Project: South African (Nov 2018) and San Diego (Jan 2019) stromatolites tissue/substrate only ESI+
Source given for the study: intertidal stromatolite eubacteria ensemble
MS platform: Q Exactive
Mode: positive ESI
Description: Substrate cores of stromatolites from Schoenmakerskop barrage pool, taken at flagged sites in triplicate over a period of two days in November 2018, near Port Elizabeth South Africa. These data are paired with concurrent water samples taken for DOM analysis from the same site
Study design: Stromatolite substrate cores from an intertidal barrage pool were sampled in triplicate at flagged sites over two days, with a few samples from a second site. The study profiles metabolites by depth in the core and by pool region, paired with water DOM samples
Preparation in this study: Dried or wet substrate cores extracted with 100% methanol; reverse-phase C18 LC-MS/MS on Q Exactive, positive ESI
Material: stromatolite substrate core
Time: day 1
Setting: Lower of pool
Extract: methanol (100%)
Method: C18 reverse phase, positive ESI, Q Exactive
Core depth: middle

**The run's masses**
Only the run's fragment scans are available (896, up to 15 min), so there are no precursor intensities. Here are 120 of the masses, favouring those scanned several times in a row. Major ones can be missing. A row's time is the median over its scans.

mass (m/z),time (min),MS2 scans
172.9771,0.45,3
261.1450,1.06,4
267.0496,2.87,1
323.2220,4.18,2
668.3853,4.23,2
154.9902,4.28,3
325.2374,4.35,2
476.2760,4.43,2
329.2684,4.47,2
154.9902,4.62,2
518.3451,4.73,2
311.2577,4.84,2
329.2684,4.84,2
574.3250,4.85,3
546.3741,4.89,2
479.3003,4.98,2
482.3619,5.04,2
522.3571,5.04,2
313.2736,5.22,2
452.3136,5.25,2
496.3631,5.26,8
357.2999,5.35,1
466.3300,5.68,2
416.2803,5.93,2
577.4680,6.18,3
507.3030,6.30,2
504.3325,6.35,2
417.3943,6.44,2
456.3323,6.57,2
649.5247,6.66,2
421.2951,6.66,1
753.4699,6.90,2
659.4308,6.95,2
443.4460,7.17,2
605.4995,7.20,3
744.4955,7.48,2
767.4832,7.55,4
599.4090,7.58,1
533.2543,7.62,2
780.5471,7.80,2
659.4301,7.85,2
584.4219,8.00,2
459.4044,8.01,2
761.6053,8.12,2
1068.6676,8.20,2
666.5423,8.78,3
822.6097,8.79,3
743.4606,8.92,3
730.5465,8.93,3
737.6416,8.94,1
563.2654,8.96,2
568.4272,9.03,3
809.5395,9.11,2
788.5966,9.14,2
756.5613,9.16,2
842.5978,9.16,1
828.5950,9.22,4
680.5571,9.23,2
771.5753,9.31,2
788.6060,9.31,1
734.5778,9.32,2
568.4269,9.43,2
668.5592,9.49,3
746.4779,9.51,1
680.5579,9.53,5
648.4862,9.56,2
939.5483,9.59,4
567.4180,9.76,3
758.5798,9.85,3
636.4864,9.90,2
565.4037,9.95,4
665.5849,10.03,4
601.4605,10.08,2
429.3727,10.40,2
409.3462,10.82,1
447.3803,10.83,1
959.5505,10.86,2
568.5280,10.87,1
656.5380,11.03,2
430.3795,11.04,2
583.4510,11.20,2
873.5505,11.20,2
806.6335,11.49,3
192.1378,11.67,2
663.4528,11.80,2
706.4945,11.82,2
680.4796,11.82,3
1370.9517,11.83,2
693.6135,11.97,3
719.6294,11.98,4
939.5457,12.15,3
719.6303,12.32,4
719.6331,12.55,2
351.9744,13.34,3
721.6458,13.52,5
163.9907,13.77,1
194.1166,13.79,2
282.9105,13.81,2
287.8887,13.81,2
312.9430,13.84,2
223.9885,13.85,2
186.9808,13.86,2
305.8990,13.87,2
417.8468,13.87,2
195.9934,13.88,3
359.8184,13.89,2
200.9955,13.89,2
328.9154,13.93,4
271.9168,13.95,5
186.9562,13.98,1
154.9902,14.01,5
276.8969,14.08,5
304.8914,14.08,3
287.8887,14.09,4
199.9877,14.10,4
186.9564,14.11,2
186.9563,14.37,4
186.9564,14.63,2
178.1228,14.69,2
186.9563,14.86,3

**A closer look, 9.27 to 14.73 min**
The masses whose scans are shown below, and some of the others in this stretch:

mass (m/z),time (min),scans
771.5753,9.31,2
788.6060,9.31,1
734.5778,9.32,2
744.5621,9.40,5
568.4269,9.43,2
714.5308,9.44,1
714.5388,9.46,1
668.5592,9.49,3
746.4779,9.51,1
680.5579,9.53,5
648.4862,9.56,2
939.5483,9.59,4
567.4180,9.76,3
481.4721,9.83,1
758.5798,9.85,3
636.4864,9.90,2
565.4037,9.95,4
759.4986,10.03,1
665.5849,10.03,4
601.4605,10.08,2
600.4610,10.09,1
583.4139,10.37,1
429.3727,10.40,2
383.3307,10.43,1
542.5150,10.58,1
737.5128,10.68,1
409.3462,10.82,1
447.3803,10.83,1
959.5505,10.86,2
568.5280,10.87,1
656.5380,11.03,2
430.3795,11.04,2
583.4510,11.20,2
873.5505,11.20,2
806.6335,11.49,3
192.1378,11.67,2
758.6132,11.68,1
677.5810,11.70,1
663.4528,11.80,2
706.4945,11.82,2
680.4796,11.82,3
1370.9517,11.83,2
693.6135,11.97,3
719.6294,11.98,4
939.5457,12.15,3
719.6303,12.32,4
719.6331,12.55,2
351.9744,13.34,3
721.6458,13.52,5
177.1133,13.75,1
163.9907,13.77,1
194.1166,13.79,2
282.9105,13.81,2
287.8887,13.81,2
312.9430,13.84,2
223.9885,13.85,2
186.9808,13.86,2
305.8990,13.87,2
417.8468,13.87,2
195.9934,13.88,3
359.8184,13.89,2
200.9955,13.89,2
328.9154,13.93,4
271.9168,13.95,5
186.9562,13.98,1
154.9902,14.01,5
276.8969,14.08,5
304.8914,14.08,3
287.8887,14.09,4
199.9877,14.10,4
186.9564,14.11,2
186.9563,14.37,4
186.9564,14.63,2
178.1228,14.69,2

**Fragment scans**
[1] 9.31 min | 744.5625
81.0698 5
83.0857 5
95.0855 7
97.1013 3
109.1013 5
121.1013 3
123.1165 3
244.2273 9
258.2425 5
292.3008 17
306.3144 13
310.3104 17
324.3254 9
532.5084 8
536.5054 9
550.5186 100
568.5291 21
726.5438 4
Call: Likely formula C41H77NO10 ([M+H]+, ion C41H78NO10+). Class: Sphingolipids.
Chance of each structure: CCCCCCC=CCCCCCCCCCC(O)C(COC1OC(C(=O)O)C(O)C(O)C1O)NC(=O)C(O)CCCCCCCCCCCCC as [M+H]+: 0.09; CCCCCCCCCCCCCCCCC(O)C(O)C(COC1OC(C(=O)O)C(O)C(O)C1O)NC(=O)C(O)CCCCCCCCCCCCC as [M+H-H2O]+ (in silico): 0.09; CCCCCCCCCCCCC(O)C(=O)NC(COC1OC(C(=O)O)C(O)C(O)C1O)C(O)CCCCCCCCCC1CC1CCCCCC as [M+H]+: 0.09; something else: 0.73
Peak assignments: 81.0698: C6H9+; 83.0857: C6H11+; 95.0855: C7H11+; 109.1013: C8H13+; 244.2273: C14H30NO2+; 258.2425: C15H32NO2+; 292.3008: C20H38N+; 306.3144: C21H40N+; 310.3104: C20H40NO+; 324.3254: C21H42NO+; 532.5084: C35H66NO2+; 536.5054: C34H66NO3+; 550.5186: C35H68NO3+; 568.5291: C35H70NO4+

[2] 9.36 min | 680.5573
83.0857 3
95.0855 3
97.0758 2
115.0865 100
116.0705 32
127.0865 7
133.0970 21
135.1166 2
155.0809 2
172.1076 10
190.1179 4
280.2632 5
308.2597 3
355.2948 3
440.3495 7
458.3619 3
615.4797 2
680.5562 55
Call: Best ion formula, uncertain: C39H74N3O6+.
Peak assignments: 115.0865: C5H11N2O+; 116.0705: C5H10NO2+; 127.0865: C6H11N2O+; 133.0970: C5H13N2O2+; 172.1076: C7H14N3O2+; 280.2632: C18H34NO+; 680.5562: precursor

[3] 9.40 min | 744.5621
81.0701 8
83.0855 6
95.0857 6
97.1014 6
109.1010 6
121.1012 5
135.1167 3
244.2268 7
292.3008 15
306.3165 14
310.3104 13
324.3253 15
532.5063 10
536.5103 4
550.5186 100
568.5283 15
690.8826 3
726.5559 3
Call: Likely formula C41H77NO10 ([M+H]+, ion C41H78NO10+). Class: Sphingolipids.
Chance of each structure for C41H77NO10 [M+H]+: CCCCCCCCCCCCC(O)C(=O)NC(COC1OC(C(=O)O)C(O)C(O)C1O)C(O)CCCCCCCCCC1CC1CCCCCC: 0.50; something else: 0.50
Peak assignments: 81.0701: C6H9+; 83.0855: C6H11+; 95.0857: C7H11+; 97.1014: C7H13+; 109.1010: C8H13+; 121.1012: C9H13+; 244.2268: C14H30NO2+; 292.3008: C20H38N+; 306.3165: C21H40N+; 310.3104: C20H40NO+; 324.3253: C21H42NO+; 532.5063: C35H66NO2+; 550.5186: C35H68NO3+; 568.5283: C35H70NO4+

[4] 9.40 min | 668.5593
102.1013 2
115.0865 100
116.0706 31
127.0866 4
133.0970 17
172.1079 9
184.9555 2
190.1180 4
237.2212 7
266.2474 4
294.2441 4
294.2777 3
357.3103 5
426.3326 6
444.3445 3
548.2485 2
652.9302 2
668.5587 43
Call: Fragments with one fitting formula: 172.1079 C7H14N3O2+, 133.0970 C5H13N2O2+, 116.0706 C5H10NO2+, 115.0865 C5H11N2O+. No confident formula. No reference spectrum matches.

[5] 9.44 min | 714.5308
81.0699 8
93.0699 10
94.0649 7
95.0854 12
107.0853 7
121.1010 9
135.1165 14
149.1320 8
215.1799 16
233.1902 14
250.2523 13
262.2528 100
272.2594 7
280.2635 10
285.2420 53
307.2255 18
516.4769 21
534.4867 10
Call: Best ion formula, uncertain: C43H72NO7+.
Peak assignments: 81.0699: C6H9+; 93.0699: C7H9+; 94.0649: C6H8N+; 95.0854: C7H11+; 107.0853: C8H11+; 121.1010: C9H13+; 135.1165: C10H15+; 149.1320: C11H17+; 215.1799: C16H23+; 233.1902: C16H25O+; 250.2523: C17H32N+; 262.2528: C18H32N+; 272.2594: C16H34NO2+; 280.2635: C18H34NO+; 285.2420: C17H33O3+; 307.2255: C19H31O3+; 516.4769: C34H62NO2+; 534.4867: C34H64NO3+

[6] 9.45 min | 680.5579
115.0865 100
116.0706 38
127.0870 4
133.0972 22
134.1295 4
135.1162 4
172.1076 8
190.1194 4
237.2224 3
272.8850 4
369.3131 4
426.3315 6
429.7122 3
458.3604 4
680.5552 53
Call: Best ion formula, uncertain: C39H74N3O6+.
Peak assignments: 115.0865: C5H11N2O+; 116.0706: C5H10NO2+; 127.0870: C6H11N2O+; 133.0972: C5H13N2O2+; 135.1162: C10H15+; 172.1076: C7H14N3O2+; 190.1194: C7H16N3O3+; 426.3315: C23H44N3O4+; 680.5552: precursor

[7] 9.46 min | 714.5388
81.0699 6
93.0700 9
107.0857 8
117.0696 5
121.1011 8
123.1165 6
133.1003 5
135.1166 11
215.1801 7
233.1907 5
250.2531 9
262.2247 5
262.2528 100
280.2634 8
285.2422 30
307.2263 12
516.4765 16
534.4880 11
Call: Fragments with one fitting formula: 135.1166 C10H15+, 123.1165 C9H15+, 121.1011 C9H13+, 117.0696 C9H9+, 107.0857 C8H11+, 93.0700 C7H9+, 81.0699 C6H9+. No confident formula. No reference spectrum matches.

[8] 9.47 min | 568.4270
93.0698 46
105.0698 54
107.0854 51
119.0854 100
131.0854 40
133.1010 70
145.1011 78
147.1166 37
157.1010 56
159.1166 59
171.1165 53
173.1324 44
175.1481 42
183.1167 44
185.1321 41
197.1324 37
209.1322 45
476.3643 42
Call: Fragments with one fitting formula: 173.1324 C13H17+, 171.1165 C13H15+, 159.1166 C12H15+, 157.1010 C12H13+, 147.1166 C11H15+, 145.1011 C11H13+, 133.1010 C10H13+, 131.0854 C10H11+, 119.0854 C9H11+, 107.0854 C8H11+, 105.0698 C8H9+, 93.0698 C7H9+. Tentative formulas, best first: C36H59NO2P+, score 0.11. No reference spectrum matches.

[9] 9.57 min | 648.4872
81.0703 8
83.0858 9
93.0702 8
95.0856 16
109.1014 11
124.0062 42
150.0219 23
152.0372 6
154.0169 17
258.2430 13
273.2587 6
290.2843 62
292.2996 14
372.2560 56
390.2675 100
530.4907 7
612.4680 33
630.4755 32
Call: Likely formula C35H69NO7S ([M+H]+, ion C35H70NO7S+).
Peak assignments: 81.0703: C6H9+; 83.0858: C6H11+; 93.0702: C7H9+; 95.0856: C7H11+; 109.1014: C8H13+; 124.0062: C2H6NO3S+; 150.0219: C4H8NO3S+; 152.0372: C4H10NO3S+; 154.0169: C3H8NO4S+; 258.2430: C15H32NO2+; 273.2587: C20H33+; 290.2843: C20H36N+; 292.2996: C20H38N+; 372.2560: C20H38NO3S+; 390.2675: C20H40NO4S+; 612.4680: C35H66NO5S+; 630.4755: C35H68NO6S+

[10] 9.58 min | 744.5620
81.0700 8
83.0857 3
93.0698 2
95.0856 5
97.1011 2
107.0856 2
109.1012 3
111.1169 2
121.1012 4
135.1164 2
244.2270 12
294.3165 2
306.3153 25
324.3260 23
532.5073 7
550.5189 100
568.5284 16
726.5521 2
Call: Likely formula C41H77NO10 ([M+H]+, ion C41H78NO10+). Class: Sphingolipids.
Chance of each structure for C41H77NO10 [M+H]+: CCCCCCCCCCCCC(O)C(=O)NC(COC1OC(C(=O)O)C(O)C(O)C1O)C(O)CCCCCCCCCC1CC1CCCCCC: 0.50; something else: 0.50
Peak assignments: 81.0700: C6H9+; 95.0856: C7H11+; 121.1012: C9H13+; 244.2270: C14H30NO2+; 306.3153: C21H40N+; 324.3260: C21H42NO+; 532.5073: C35H66NO2+; 550.5189: C35H68NO3+; 568.5284: C35H70NO4+

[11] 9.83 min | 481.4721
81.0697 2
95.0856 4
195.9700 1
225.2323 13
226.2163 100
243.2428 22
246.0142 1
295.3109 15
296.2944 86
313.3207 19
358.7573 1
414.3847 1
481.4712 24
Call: Likely formula C30H60N2O2 ([M+H]+, ion C30H61N2O2+). Class: Fatty Acyls.
Chance of each structure for C30H60N2O2 [M+H]+: CCCCCCCCCCCCCCCC(=O)NCCCNC(=O)CCCCCCCCCC (in silico): 0.13; something else: 0.87
Peak assignments: 225.2323: C14H29N2+; 226.2163: C14H28NO+; 243.2428: C14H31N2O+; 295.3109: C19H39N2+; 296.2944: C19H38NO+; 313.3207: C19H41N2O+; 481.4712: precursor

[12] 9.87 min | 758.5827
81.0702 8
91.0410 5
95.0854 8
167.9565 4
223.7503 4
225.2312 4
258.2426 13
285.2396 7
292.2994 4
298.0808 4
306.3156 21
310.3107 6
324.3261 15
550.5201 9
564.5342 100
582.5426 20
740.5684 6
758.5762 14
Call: Level 4: C41H72FN9O3 | [M+H]+.
Peak assignments: 81.0702: C6H9+; 95.0854: C7H11+; 258.2426: C15H32NO2+; 285.2396: C13H29N6O+; 292.2994: C20H38N+; 306.3156: C21H40N+; 310.3107: C20H40NO+; 324.3261: C21H42NO+; 740.5684: C41H71FN9O2+; 758.5762: precursor

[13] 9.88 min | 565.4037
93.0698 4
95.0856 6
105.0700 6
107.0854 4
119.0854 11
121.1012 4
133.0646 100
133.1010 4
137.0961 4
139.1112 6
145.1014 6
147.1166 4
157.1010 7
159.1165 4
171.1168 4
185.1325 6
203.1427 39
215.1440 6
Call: C40H52O2, seen as [M+H]+. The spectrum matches Canthaxanthin (Euglenanone), CC(C=CC=C(C)C=CC1=C(C)C(=O)CCC1(C)C)=CC=CC=C(C)C=CC=C(C)C=CC1=C(C)C(=O)CCC1(C)C (MSI level 2). Belongs to Prenol lipids.
Peak assignments: 93.0698: C7H9+; 95.0856: C7H11+; 105.0700: C8H9+; 107.0854: C8H11+; 119.0854: C9H11+; 121.1012: C9H13+; 133.0646: C9H9O+; 133.1010: C10H13+; 137.0961: C9H13O+; 139.1112: C9H15O+; 145.1014: C11H13+; 147.1166: C11H15+; 157.1010: C12H13+; 159.1165: C12H15+; 171.1168: C13H15+; 185.1325: C14H17+; 203.1427: C14H19O+

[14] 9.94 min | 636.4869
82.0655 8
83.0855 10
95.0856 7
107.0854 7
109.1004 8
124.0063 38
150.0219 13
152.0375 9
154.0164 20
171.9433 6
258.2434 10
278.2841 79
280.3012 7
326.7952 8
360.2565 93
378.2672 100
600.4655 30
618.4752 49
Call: Likely formula C34H69NO7S ([M+H]+, ion C34H70NO7S+).
Peak assignments: 82.0655: C5H8N+; 83.0855: C6H11+; 95.0856: C7H11+; 107.0854: C8H11+; 109.1004: C8H13+; 124.0063: C2H6NO3S+; 150.0219: C4H8NO3S+; 152.0375: C4H10NO3S+; 154.0164: C3H8NO4S+; 258.2434: C15H32NO2+; 278.2841: C19H36N+; 360.2565: C19H38NO3S+; 378.2672: C19H40NO4S+; 600.4655: C34H66NO5S+; 618.4752: C34H68NO6S+

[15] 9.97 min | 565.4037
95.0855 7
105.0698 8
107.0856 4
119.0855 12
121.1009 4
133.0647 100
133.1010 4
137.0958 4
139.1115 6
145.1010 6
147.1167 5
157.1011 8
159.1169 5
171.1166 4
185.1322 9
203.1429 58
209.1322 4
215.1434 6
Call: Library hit: Canthaxanthin (Euglenanone); C40H52O2; [M+H]+; CC(C=CC=C(C)C=CC1=C(C)C(=O)CCC1(C)C)=CC=CC=C(C)C=CC=C(C)C=CC1=C(C)C(=O)CCC1(C)C. Belongs to Lipids and lipid-like molecules / Prenol lipids.
Peak assignments: 95.0855: C7H11+; 105.0698: C8H9+; 107.0856: C8H11+; 119.0855: C9H11+; 121.1009: C9H13+; 133.0647: C9H9O+; 133.1010: C10H13+; 137.0958: C9H13O+; 139.1115: C9H15O+; 145.1010: C11H13+; 147.1167: C11H15+; 157.1011: C12H13+; 159.1169: C12H15+; 171.1166: C13H15+; 185.1322: C14H17+; 203.1429: C14H19O+; 209.1322: C16H17+; 215.1434: C15H19O+

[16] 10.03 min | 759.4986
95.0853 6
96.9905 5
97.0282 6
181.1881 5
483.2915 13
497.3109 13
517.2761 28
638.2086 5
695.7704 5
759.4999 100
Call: Fragments with one fitting formula: 97.0282 C5H5O2+, 95.0853 C7H11+. No confident formula. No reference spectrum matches.

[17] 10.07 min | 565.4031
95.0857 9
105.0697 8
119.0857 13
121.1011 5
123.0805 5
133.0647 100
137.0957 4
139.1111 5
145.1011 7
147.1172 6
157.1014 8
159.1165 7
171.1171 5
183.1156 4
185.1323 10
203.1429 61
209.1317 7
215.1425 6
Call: [M+H]+, C40H52O2, CC(C=CC=C(C)C=CC1=C(C)C(=O)CCC1(C)C)=CC=CC=C(C)C=CC=C(C)C=CC1=C(C)C(=O)CCC1(C)C, Canthaxanthin (Euglenanone) [level 2]. Belongs to Prenol lipids.
Peak assignments: 95.0857: C7H11+; 105.0697: C8H9+; 119.0857: C9H11+; 121.1011: C9H13+; 123.0805: C8H11O+; 133.0647: C9H9O+; 137.0957: C9H13O+; 139.1111: C9H15O+; 145.1011: C11H13+; 147.1172: C11H15+; 157.1014: C12H13+; 159.1165: C12H15+; 171.1171: C13H15+; 185.1323: C14H17+; 203.1429: C14H19O+; 209.1317: C16H17+; 215.1425: C15H19O+

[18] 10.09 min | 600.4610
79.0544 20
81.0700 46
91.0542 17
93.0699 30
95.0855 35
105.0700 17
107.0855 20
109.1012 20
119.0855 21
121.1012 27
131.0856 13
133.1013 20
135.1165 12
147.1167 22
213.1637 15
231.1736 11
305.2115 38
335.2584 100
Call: diacylglycerol; DG 16:4_18:3; C37H58O5; [M+NH4]+.
Peak assignments: 79.0544: C6H7+; 81.0700: C6H9+; 91.0542: C7H7+; 93.0699: C7H9+; 95.0855: C7H11+; 105.0700: C8H9+; 107.0855: C8H11+; 109.1012: C8H13+; 119.0855: C9H11+; 121.1012: C9H13+; 131.0856: C10H11+; 133.1013: C10H13+; 135.1165: C10H15+; 147.1167: C11H15+; 213.1637: C16H21+; 231.1736: C16H23O+; 305.2115: C19H29O3+; 335.2584: C21H35O3+

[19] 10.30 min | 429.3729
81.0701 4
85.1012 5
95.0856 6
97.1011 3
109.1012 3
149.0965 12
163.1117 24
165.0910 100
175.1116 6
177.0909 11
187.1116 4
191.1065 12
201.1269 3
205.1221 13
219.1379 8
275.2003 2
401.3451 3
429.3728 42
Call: The ion is C29H49O2+. Class: Prenol lipids.
Peak assignments: 81.0701: C6H9+; 85.1012: C6H13+; 95.0856: C7H11+; 149.0965: C10H13O+; 163.1117: C11H15O+; 165.0910: C10H13O2+; 175.1116: C12H15O+; 177.0909: C11H13O2+; 191.1065: C12H15O2+; 205.1221: C13H17O2+; 219.1379: C14H19O2+; 429.3728: precursor

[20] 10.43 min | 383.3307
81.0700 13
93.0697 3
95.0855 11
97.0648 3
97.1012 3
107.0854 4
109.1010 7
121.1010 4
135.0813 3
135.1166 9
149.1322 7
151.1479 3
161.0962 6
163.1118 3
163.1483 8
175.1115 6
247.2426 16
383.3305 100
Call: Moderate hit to Cholest-4,6-Dien-3-One, CC(C)CCCC(C)C1CCC2C3C=CC4=CC(=O)CCC4(C)C3CCC12C; C27H42O as [M+H]+. The formula is firmer than the structure. Ambiguous: CC(C)CCCC(C)C1CCC2C3=CC=C4CC(=O)CCC4(C)C3CCC21C fits too. Class: Steroids and steroid derivatives.
Peak assignments: 81.0700: C6H9+; 95.0855: C7H11+; 97.0648: C6H9O+; 107.0854: C8H11+; 109.1010: C8H13+; 121.1010: C9H13+; 135.1166: C10H15+; 149.1322: C11H17+; 151.1479: C11H19+; 161.0962: C11H13O+; 163.1118: C11H15O+; 163.1483: C12H19+; 175.1115: C12H15O+; 247.2426: C18H31+; 383.3305: precursor

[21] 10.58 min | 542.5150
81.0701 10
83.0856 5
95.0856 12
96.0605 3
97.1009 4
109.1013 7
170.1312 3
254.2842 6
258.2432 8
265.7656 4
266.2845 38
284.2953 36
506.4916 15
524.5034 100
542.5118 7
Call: Likely formula C33H67NO4 ([M+H]+, ion C33H68NO4+). Class: Sphingolipids.
Peak assignments: 81.0701: C6H9+; 83.0856: C6H11+; 95.0856: C7H11+; 97.1009: C7H13+; 109.1013: C8H13+; 254.2842: C17H36N+; 258.2432: C15H32NO2+; 266.2845: C18H36N+; 284.2953: C18H38NO+; 506.4916: C33H64NO2+; 524.5034: C33H66NO3+; 542.5118: precursor

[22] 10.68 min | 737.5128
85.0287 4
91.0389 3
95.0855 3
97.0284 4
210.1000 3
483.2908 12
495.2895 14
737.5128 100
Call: Fragments with one fitting formula: 97.0284 C5H5O2+, 95.0855 C7H11+, 91.0389 C3H7O3+, 85.0287 C4H5O2+. No confident formula. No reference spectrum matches.

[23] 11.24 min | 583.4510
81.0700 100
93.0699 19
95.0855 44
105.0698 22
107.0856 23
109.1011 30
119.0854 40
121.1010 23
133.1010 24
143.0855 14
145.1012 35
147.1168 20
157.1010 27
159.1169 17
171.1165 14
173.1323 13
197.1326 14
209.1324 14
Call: Ion C41H59O2+; neutral C41H58O2, RDBE 13; structure open.
Peak assignments: 81.0700: C6H9+; 93.0699: C7H9+; 95.0855: C7H11+; 105.0698: C8H9+; 107.0856: C8H11+; 109.1011: C8H13+; 119.0854: C9H11+; 121.1010: C9H13+; 133.1010: C10H13+; 143.0855: C11H11+; 145.1012: C11H13+; 147.1168: C11H15+; 157.1010: C12H13+; 159.1169: C12H15+; 171.1165: C13H15+; 173.1323: C13H17+; 197.1326: C15H17+; 209.1324: C16H17+

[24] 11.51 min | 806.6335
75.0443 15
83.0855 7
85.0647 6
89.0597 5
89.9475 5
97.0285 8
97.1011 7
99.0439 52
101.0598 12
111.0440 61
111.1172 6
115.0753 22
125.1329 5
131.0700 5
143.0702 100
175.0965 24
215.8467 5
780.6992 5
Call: Fragments with one fitting formula: 143.0702 C7H11O3+, 125.1329 C9H17+, 115.0753 C6H11O2+, 111.1172 C8H15+, 111.0440 C6H7O2+, 101.0598 C5H9O2+, 99.0439 C5H7O2+, 97.1011 C7H13+, 97.0285 C5H5O2+, 89.0597 C4H9O2+, 85.0647 C5H9O+, 83.0855 C6H11+, 75.0443 C3H7O2+. No confident formula. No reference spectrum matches.

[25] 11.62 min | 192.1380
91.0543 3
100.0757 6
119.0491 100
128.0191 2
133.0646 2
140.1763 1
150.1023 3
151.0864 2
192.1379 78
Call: The ion is C12H18NO+. Class: Benzene and substituted derivatives.
Peak assignments: 100.0757: C5H10NO+; 119.0491: C8H7O+; 192.1379: precursor

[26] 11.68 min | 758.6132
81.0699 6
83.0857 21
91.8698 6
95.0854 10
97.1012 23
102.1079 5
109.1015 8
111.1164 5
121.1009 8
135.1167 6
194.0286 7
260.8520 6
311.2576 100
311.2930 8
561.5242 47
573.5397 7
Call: Formula only (level 4): C43H83NO9, [M+H]+.
Peak assignments: 81.0699: C6H9+; 83.0857: C6H11+; 95.0854: C7H11+; 97.1012: C7H13+; 109.1015: C8H13+; 111.1164: C8H15+; 121.1009: C9H13+; 135.1167: C10H15+; 194.0286: C5H8NO7+; 311.2576: C19H35O3+; 311.2930: C20H39O2+; 561.5242: C37H69O3+

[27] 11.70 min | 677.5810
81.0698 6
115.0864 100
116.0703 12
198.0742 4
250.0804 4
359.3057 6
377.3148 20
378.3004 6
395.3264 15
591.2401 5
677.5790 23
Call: Likely formula C41H76N2O5 ([M+H]+, ion C41H77N2O5+). Class: Carboxylic acids and derivatives.
Chance of each structure for C41H76N2O5 [M+H]+: CCCCCCCCC=CCCCCCCCC(=O)OC(C=CCCCCCCCC)CCCCCCC(=O)NC(CCCN)C(=O)O: 0.06; CCCCCCCCC=CCCCCCCCC(=O)OC(CCCCCC=CCCCCCCCC)CC(=O)NC(CCCN)C(=O)O (in silico): 0.05; something else: 0.89
Peak assignments: 81.0698: C6H9+; 115.0864: C5H11N2O+; 116.0703: C5H10NO2+; 359.3057: C23H39N2O+; 377.3148: C23H41N2O2+; 378.3004: C23H40NO3+; 395.3264: C23H43N2O3+; 677.5790: precursor

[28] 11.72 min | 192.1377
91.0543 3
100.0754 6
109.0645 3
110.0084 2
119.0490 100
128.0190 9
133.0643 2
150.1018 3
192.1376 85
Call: The ion is C12H18NO+. Class: Benzene and substituted derivatives.
Peak assignments: 100.0754: C5H10NO+; 119.0490: C8H7O+; 192.1376: precursor

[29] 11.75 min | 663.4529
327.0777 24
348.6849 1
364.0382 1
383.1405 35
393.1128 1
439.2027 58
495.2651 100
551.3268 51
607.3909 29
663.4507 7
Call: C42H63O4P, seen as [M+H]+. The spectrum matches Tris(2,4-di-tert-butylphenyl)phosphate, CC(C)(C)c1ccc(OP(=O)(Oc2ccc(C(C)(C)C)cc2C(C)(C)C)Oc2ccc(C(C)(C)C)cc2C(C)(C)C)c(C(C)(C)C)c1 (MSI level 2). Belongs to Organic phosphoric acids and derivatives.
Peak assignments: 383.1405: C22H24O4P+; 439.2027: C26H32O4P+; 495.2651: C30H40O4P+; 551.3268: C34H48O4P+; 607.3909: C38H56O4P+; 663.4507: precursor

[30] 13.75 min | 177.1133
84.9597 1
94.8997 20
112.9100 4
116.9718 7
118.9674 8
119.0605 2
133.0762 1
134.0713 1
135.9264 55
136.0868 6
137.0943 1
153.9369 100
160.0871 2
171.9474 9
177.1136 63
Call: Best ion formula, uncertain: C9H13N4+. This spectrum alone may not be enough to confirm it. Much of the strong signal is not assigned to this ion.

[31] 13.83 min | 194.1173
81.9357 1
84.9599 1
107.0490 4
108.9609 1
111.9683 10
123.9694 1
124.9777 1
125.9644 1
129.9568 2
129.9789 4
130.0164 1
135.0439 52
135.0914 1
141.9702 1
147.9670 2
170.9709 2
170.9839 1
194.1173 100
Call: The ion is C11H16NO2+.
Chance of each structure for C11H16NO2 [M]+: (4-carboxyphenyl)methyl-trimethylazanium, C[N+](C)(C)Cc1ccc(C(=O)O)cc1: 0.37; something else: 0.63
Peak assignments: 107.0490: C7H7O+; 135.0439: C8H7O2+; 194.1173: precursor

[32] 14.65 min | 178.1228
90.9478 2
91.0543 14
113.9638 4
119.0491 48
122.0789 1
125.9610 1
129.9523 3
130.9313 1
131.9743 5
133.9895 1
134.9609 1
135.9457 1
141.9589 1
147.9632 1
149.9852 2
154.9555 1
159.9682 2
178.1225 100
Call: The ion is C11H16NO+.
Chance of each structure for C11H16NO [M]+: trimethyl(phenacyl)azanium, C[N+](C)(C)CC(=O)c1ccccc1: 0.51; something else: 0.49
Peak assignments: 91.0543: C7H7+; 119.0491: C8H7O+; 178.1225: precursor

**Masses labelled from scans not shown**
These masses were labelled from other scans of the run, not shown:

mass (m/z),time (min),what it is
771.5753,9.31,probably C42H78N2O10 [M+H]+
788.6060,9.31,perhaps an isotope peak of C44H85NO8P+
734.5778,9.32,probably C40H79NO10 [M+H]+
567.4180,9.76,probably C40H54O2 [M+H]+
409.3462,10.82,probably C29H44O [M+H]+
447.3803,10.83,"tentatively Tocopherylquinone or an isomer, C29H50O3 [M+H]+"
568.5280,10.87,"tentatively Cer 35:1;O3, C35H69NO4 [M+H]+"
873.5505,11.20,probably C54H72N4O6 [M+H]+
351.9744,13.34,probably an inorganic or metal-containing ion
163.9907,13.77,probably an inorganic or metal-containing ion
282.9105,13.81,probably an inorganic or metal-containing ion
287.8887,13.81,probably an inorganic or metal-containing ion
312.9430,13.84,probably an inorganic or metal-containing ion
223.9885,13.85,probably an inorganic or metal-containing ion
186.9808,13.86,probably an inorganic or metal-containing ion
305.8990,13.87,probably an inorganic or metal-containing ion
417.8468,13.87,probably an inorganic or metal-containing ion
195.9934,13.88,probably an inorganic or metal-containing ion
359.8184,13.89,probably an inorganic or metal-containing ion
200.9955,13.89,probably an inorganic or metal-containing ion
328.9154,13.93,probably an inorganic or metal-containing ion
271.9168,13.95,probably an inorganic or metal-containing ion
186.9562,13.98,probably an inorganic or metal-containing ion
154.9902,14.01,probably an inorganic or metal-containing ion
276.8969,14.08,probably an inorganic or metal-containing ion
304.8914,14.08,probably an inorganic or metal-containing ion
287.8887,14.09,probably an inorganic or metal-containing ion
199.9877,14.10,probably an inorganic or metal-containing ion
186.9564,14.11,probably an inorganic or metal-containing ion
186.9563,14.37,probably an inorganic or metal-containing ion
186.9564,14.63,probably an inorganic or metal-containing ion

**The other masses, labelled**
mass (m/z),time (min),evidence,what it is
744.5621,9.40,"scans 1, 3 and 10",probably C41H77NO10 [M+H]+
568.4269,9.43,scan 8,unknown
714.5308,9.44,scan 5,tentatively C43H72NO7+
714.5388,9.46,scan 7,unknown
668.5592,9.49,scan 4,unknown
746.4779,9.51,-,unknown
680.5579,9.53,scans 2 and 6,tentatively C39H74N3O6+
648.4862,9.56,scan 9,probably C35H69NO7S [M+H]+
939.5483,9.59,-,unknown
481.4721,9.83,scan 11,probably C30H60N2O2 [M+H]+
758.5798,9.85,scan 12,probably C41H72FN9O3 [M+H]+
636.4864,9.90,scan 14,probably C34H69NO7S [M+H]+
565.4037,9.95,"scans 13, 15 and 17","putatively Canthaxanthin (Euglenanone), C40H52O2 [M+H]+"
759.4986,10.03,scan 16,unknown
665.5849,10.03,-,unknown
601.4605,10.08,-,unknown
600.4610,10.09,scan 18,"DG 16:4_18:3, C37H58O5 [M+NH4]+"
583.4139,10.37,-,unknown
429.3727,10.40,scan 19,C29H49O2+
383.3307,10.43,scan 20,"tentatively Cholest-4,6-Dien-3-One or an isomer, C27H42O [M+H]+"
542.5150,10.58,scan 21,probably C33H67NO4 [M+H]+
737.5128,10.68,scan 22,unknown
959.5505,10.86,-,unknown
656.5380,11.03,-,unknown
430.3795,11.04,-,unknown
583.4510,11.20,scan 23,C41H59O2+
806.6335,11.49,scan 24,unknown
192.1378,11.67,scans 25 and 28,C12H18NO+
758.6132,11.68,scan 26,probably C43H83NO9 [M+H]+
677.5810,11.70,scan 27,probably C41H76N2O5 [M+H]+
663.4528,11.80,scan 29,"putatively Tris(2,4-di-tert-butylphenyl)phosphate, C42H63O4P [M+H]+, usually a lab contaminant"
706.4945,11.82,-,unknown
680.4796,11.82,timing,"probably [M+NH4]+ of the molecule that gives 663.4528 (putatively Tris(2,4-di-tert-butylphenyl)phosphate), usually a lab contaminant"
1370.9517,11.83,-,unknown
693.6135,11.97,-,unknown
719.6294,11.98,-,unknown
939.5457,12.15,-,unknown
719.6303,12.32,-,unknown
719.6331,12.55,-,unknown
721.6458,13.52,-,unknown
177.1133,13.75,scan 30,tentatively C9H13N4+ (the spectrum may be mixed)
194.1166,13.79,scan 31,C11H16NO2+
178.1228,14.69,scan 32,C11H16NO+

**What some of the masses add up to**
- At 11.80 min, 2 masses probably come from one molecule, putatively Tris(2,4-di-tert-butylphenyl)phosphate (C42H63O4P), usually a lab contaminant: 663.4528 [M+H]+ and 680.4796 [M+NH4]+.